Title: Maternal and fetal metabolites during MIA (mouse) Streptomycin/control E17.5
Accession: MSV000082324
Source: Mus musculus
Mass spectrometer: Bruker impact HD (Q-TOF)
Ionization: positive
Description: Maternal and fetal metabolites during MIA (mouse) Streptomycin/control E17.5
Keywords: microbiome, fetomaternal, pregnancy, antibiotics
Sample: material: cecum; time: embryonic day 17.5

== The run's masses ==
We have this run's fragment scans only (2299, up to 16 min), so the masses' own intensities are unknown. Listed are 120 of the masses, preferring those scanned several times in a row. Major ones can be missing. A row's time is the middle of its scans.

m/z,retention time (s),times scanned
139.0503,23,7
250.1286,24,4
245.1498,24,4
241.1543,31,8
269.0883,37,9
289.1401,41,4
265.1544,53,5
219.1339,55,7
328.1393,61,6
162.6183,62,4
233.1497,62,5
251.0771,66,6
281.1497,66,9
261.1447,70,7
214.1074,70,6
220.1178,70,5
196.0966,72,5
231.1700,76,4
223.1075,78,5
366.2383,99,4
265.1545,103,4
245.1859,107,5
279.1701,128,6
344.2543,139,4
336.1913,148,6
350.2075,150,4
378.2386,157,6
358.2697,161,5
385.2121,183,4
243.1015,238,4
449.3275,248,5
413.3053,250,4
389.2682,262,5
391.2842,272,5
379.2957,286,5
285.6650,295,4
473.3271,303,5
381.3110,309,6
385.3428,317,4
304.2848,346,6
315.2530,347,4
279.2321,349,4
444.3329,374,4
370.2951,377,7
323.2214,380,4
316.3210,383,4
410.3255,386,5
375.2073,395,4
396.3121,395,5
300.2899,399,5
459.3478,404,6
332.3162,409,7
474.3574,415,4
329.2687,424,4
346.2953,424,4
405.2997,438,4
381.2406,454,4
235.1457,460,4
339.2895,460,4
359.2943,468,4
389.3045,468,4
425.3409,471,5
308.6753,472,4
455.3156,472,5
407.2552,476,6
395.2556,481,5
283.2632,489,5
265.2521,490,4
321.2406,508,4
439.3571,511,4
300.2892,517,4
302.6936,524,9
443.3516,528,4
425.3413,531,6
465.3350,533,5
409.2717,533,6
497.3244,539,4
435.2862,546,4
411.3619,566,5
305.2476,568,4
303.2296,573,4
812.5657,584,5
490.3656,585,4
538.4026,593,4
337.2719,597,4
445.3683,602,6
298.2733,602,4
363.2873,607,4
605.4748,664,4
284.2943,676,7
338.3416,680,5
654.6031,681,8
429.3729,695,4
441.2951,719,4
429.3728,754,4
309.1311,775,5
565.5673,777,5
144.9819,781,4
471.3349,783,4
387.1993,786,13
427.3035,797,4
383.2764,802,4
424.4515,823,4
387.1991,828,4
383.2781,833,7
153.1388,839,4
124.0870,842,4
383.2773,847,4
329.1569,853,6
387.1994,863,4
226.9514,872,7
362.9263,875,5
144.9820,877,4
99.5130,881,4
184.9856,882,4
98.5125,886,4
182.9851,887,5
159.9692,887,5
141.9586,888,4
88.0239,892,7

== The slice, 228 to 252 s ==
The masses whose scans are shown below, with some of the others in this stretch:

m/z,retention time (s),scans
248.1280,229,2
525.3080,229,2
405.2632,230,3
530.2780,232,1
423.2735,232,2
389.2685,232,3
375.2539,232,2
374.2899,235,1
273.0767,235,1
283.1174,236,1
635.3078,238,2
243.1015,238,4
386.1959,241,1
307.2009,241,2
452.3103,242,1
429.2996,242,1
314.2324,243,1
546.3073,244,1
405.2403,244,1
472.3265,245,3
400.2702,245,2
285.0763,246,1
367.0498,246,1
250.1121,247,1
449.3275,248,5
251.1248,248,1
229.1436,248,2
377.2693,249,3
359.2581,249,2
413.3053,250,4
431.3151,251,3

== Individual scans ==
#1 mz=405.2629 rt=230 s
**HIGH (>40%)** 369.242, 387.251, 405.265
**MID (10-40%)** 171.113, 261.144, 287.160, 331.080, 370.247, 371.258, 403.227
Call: Neutral losses: H2O to 387.251, 2 H2O to 369.242. Ion C24H37O5+, likely [M+H]+ of C24H36O5; structure open.

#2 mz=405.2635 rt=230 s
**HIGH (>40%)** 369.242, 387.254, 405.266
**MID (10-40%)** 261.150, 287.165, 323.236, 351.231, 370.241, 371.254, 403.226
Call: Neutral losses: H2O to 387.254, 2 H2O to 369.242, 3 H2O to 351.231. Ion C24H37O5+, likely [M+H]+ of C24H36O5; structure open. Class: Steroids and steroid derivatives.

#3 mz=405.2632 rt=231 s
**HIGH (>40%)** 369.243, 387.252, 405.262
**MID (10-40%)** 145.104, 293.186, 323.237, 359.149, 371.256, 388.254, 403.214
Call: Neutral losses: H2O to 387.252, 2 H2O to 369.243. Assigned ions: 387.252 C24H35O4+, 369.243 C24H33O3+, 323.237 C23H31O+. Ion C24H37O5+, likely [M+H]+ of C24H36O5; structure open. Class: Steroids and steroid derivatives.

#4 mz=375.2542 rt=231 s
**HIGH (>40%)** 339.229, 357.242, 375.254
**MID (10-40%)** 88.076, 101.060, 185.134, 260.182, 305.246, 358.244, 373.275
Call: The ion is C23H35O4+. Class: Steroids and steroid derivatives.

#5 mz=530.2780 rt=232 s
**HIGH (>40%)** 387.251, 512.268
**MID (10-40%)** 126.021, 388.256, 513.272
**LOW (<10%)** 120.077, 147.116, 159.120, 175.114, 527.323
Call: Neutral losses: H2O to 512.268. Tentative composition C26H44NO8S+. The call may need more than this one scan.

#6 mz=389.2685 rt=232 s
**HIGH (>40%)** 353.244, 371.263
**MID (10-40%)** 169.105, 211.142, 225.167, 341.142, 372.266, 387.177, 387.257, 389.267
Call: Ion C24H37O4+, likely [M+H]+ of C24H36O4; structure open.

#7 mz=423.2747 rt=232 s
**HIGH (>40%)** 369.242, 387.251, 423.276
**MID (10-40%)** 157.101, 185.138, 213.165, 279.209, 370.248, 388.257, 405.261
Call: Neutral losses: 2 H2O to 387.251, 3 H2O to 369.242. Fragment formulas: 405.261 C24H37O5+, 387.251 C24H35O4+, 369.242 C24H33O3+. Ion C24H39O6+, likely [M+H]+ of C24H38O6; structure open. Class: Steroids and steroid derivatives.
Ranked candidates for C24H38O6 [M+H]+:
CC(CC(O)C(=O)O)C1CCC2C3C(O)CC4CC(O)CCC4(C)C3CC(=O)C12C (in silico) (0.12)
none of these (0.88)

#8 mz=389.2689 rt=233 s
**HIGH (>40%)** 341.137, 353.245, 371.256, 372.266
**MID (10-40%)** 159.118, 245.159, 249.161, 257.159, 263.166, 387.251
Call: Neutral losses: H2O to 371.256, 2 H2O to 353.245. Fragments with one fitting formula: 159.118 C12H15+.

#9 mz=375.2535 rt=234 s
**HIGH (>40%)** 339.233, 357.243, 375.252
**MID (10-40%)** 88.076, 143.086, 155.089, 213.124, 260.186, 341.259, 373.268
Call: Neutral losses: H2O to 357.243, 2 H2O to 339.233. The ion is C23H35O4+. Much of the strong signal is not assigned to this ion.

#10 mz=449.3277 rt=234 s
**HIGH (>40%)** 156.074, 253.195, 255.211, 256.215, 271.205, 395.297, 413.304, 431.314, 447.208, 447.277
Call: Neutral losses: 2 H2O to 413.304, 3 H2O to 395.297. Assigned product ions: 431.314 C27H43O4+, 395.297 C27H39O2+. Tentative composition C27H45O5+. Much of the strong signal is not assigned to this ion.

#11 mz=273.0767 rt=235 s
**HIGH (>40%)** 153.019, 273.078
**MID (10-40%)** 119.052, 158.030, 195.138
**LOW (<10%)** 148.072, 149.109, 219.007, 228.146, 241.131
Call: Tentative composition C15H13O5+.

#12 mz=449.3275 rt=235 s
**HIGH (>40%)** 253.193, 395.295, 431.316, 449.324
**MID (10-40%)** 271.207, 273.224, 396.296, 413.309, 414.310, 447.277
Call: Neutral losses: H2O to 431.316, 3 H2O to 395.295. The ion is C27H45O5+.

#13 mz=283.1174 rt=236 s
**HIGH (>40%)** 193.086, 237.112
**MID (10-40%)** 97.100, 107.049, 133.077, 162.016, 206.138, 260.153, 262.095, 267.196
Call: Neutral losses: CH2O2 to 237.112. Ion C14H19O6+, likely [M+H]+ of C14H18O6; structure open. Much of the strong signal is not assigned to this ion.

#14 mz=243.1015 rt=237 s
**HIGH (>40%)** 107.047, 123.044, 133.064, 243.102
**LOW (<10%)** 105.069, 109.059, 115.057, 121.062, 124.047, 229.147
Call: Ion C15H15O3+, likely [M+H]+ of C15H14O3; structure open. This scan alone may not settle the call.
Ranked candidates for C15H14O3 [M+H]+:
Equol, Oc1ccc(C2COc3cc(O)ccc3C2)cc1 (0.29)
3-(3-hydroxyphenyl)-3,4-dihydro-2H-1-benzopyran-7-ol, Oc1cccc(C2COc3cc(O)ccc3C2)c1 (0.11)
2-(2-hydroxyphenyl)-3,4-dihydro-2H-chromen-7-ol, Oc1ccc2c(c1)OC(c1ccccc1O)CC2 (0.03)
none of these (0.57)

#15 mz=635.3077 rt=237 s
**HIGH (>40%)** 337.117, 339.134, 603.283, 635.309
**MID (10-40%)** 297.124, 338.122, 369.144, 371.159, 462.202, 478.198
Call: Ion C34H43N4O8+, likely [M+H]+ of C34H42N4O8; structure open. Class: Tetrapyrroles and derivatives.
Ranked candidates for C34H42N4O8 [M+H]+:
CCC1=C(C)C(Cc2[nH]c(C3c4[nH]c(CC5NC(=O)C(C)=C5CCO)c(C)c4C(=O)C3C(=O)OC)c(CCC(=O)O)c2C)NC1=O (in silico) (0.21)
none of these (0.79)

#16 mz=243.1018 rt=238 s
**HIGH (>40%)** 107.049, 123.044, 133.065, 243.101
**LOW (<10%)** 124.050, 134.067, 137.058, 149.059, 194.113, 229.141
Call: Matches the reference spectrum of Equol. Formula C15H14O3, ion [M+H]+, structure Oc1ccc(C2COc3cc(O)ccc3C2)cc1. Compound class: Phenylpropanoids and polyketides > Isoflavonoids.

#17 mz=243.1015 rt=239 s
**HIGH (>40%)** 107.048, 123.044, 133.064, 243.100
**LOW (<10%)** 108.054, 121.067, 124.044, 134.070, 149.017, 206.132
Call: Ion C15H15O3+, likely [M+H]+ of C15H14O3; structure open. This scan alone may not settle the call.
Ranked candidates for C15H14O3 [M+H]+:
Equol, Oc1ccc(C2COc3cc(O)ccc3C2)cc1 (0.32)
3-(3-hydroxyphenyl)-3,4-dihydro-2H-1-benzopyran-7-ol, Oc1cccc(C2COc3cc(O)ccc3C2)c1 (0.12)
2-(2-hydroxyphenyl)-3,4-dihydro-2H-chromen-7-ol, Oc1ccc2c(c1)OC(c1ccccc1O)CC2 (0.03)
none of these (0.53)

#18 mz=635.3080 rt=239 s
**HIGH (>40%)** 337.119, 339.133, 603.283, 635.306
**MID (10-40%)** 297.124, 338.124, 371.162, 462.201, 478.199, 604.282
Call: Ion C34H43N4O8+, likely [M+H]+ of C34H42N4O8; structure open. Class: Tetrapyrroles and derivatives.
Ranked candidates for C34H42N4O8 [M+H]+:
CCC1=C(C)C(Cc2[nH]c(C3c4[nH]c(CC5NC(=O)C(C)=C5CCO)c(C)c4C(=O)C3C(=O)OC)c(CCC(=O)O)c2C)NC1=O (in silico) (0.21)
none of these (0.79)

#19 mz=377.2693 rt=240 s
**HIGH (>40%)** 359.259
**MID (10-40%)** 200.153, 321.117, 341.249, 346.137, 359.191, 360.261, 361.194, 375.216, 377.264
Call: Neutral losses: H2O to 359.259, 2 H2O to 341.249. The ion is C23H37O4+. Much of the strong signal is not assigned to this ion.

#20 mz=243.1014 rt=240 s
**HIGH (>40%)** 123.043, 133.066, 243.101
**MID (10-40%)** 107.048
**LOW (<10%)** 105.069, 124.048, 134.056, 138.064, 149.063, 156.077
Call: Ion C15H15O3+, likely [M+H]+ of C15H14O3; structure open. This scan alone may not settle the call.
Ranked candidates for C15H14O3 [M+H]+:
Equol, Oc1ccc(C2COc3cc(O)ccc3C2)cc1 (0.29)
3-(3-hydroxyphenyl)-3,4-dihydro-2H-1-benzopyran-7-ol, Oc1cccc(C2COc3cc(O)ccc3C2)c1 (0.11)
2-(2-hydroxyphenyl)-3,4-dihydro-2H-chromen-7-ol, Oc1ccc2c(c1)OC(c1ccccc1O)CC2 (0.03)
none of these (0.57)

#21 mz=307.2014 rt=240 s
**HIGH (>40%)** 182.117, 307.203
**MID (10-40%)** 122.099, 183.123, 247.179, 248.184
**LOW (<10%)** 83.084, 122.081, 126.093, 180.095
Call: Neutral losses: C2H4O2 to 247.179. Tentative composition C17H27N2O3+. This scan alone may not settle the call.

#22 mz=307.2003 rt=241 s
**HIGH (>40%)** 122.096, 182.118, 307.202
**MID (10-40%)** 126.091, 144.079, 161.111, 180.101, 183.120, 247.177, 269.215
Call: Tentative composition C17H27N2O3+. This scan alone may not settle the call.

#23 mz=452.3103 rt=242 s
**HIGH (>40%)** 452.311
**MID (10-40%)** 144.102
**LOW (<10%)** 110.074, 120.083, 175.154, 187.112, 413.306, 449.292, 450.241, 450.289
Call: Unassigned.

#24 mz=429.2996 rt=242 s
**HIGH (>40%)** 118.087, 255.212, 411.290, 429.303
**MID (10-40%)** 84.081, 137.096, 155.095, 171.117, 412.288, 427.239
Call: Neutral losses: H2O to 411.290. Fragments with one fitting formula: 171.117 C13H15+, 118.087 C5H12NO2+, 84.081 C5H10N+. Commonly read as 84.081 (lysine or pipecolate immonium), though other structures fit.

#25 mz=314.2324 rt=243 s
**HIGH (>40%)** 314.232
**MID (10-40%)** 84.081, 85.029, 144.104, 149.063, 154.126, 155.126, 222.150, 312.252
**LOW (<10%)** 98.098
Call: Tentative composition C17H32NO4+.

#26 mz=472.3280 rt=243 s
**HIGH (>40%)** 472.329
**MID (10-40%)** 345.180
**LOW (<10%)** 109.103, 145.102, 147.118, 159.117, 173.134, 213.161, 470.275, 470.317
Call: Tentative composition C25H46NO7+. The call may need more than this one scan.

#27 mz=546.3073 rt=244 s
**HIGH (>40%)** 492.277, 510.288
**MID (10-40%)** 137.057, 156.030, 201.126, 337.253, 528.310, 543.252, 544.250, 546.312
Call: Neutral losses: 2 H2O to 510.288, 3 H2O to 492.277.

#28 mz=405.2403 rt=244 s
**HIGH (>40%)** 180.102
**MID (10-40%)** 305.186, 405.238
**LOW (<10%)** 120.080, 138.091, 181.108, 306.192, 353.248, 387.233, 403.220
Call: Tentative composition C22H33N2O5+.

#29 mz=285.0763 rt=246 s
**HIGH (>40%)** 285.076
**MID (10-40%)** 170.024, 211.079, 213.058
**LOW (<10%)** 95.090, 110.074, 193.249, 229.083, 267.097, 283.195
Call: Tentative composition C16H13O5+. This scan alone may not settle the call.

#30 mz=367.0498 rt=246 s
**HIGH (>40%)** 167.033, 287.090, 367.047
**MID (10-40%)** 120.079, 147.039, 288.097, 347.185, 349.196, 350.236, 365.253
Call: No confident match or formula.

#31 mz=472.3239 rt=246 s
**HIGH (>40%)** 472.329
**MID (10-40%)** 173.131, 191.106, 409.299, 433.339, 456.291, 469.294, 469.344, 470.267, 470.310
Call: No annotation.

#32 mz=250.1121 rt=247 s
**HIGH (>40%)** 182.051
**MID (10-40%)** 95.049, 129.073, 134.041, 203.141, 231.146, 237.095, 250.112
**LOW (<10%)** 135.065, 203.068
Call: Unassigned.

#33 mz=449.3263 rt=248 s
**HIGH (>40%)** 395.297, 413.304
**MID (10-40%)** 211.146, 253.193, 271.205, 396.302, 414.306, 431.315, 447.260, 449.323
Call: The ion is C27H45O5+. Class: Steroids and steroid derivatives.
Ranked candidates for C27H46O6 [M+H-H2O]+:
CC(CCCC(C)C1C(O)CC2C3C(O)CC4CC(O)CCC4(C)C3CC(O)C21C)C(=O)O (0.10)
none of these (0.90)

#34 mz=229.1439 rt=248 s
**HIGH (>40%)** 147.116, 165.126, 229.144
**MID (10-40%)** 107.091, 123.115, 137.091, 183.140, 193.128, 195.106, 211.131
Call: Peaks explained: 211.131 C12H19O3+, 165.126 C11H17O+, 147.116 C11H15+. The ion is C12H21O4+.

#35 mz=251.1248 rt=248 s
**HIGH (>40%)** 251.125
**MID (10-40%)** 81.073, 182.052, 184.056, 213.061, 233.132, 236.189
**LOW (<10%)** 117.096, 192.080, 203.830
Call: The ion is C12H20NaO4+. Another ion of the same compound would help confirm this.

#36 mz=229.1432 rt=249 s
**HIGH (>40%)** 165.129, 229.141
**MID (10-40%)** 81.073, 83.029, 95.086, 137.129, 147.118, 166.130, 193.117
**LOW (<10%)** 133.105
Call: Fragments with one fitting formula: 95.086 C7H11+.

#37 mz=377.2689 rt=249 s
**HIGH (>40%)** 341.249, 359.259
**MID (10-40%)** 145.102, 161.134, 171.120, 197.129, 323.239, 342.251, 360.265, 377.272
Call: Neutral losses: H2O to 359.259, 2 H2O to 341.249. Assigned product ions: 359.259 C23H35O3+, 341.249 C23H33O2+, 323.239 C23H31O+, 145.102 C11H13+. Ion C23H37O4+, likely [M+H]+ of C23H36O4; structure open. Class: Steroids and steroid derivatives.

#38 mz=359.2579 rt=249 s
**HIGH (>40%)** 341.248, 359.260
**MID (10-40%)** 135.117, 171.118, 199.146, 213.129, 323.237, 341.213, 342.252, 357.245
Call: The ion is C23H35O3+.

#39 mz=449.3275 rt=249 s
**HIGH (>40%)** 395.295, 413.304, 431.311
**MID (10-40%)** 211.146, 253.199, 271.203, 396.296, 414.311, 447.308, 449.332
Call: Neutral losses: 2 H2O to 413.304, 3 H2O to 395.295. Assigned product ions: 413.304 C27H41O3+, 395.295 C27H39O2+. The ion is C27H45O5+.

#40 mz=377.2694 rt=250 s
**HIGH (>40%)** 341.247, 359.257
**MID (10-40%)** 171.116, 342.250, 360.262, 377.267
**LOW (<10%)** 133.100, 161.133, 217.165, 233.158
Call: Neutral losses: H2O to 359.257, 2 H2O to 341.247. Fragments: 359.257 C23H35O3+, 341.247 C23H33O2+, 171.116 C13H15+, 133.100 C10H13+. Ion C23H37O4+, likely [M+H]+ of C23H36O4; structure open. Class: Steroids and steroid derivatives.

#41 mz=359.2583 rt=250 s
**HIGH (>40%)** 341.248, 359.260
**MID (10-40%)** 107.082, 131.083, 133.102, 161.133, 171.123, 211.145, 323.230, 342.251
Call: Neutral losses: H2O to 341.248. Assigned ions: 341.248 C23H33O2+, 133.102 C10H13+. The ion is C23H35O3+.

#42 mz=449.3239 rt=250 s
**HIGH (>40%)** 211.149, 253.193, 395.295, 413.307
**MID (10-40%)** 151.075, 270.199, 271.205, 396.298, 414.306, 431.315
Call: Neutral losses: H2O to 431.315. Peaks explained: 413.307 C27H41O3+, 395.295 C27H39O2+, 211.149 C16H19+. Tentative composition C27H45O5+. Class: Steroids and steroid derivatives.

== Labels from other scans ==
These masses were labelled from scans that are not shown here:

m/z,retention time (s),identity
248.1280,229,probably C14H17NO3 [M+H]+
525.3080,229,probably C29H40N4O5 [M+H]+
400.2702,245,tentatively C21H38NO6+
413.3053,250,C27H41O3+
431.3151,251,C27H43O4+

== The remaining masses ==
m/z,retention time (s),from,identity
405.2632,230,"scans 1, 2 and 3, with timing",probably [M+H-H2O]+ of the molecule that gives 423.2735 (C24H38O6)
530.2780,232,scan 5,tentatively C26H44NO8S+
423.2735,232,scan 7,probably C24H38O6 [M+H]+
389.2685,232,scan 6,probably C24H36O4 [M+H]+
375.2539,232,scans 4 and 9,C23H35O4+
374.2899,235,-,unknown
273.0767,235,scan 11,tentatively C15H13O5+
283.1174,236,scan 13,probably C14H18O6 [M+H]+ (the spectrum may be mixed)
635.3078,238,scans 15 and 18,probably C34H42N4O8 [M+H]+
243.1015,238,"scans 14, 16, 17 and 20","putatively Equol, C15H14O3 [M+H]+"
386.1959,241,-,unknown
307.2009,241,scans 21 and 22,tentatively C17H27N2O3+
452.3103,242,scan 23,unknown
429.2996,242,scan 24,unknown
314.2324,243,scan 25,tentatively C17H32NO4+
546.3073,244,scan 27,unknown
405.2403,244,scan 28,tentatively C22H33N2O5+
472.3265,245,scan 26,tentatively C25H46NO7+
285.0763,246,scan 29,tentatively C16H13O5+
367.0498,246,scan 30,unknown
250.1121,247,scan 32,unknown
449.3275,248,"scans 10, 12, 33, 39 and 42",tentatively C27H45O5+ (the spectrum may be mixed)
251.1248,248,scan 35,probably C12H20NaO4+
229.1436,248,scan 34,probably C12H21O4+
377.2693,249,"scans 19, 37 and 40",probably C23H36O4 [M+H]+
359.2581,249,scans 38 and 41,C23H35O3+

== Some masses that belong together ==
- At 232 s, 2 masses probably come from one molecule, C24H38O6: 423.2735 [M+H]+ and 405.2632 [M+H-H2O]+.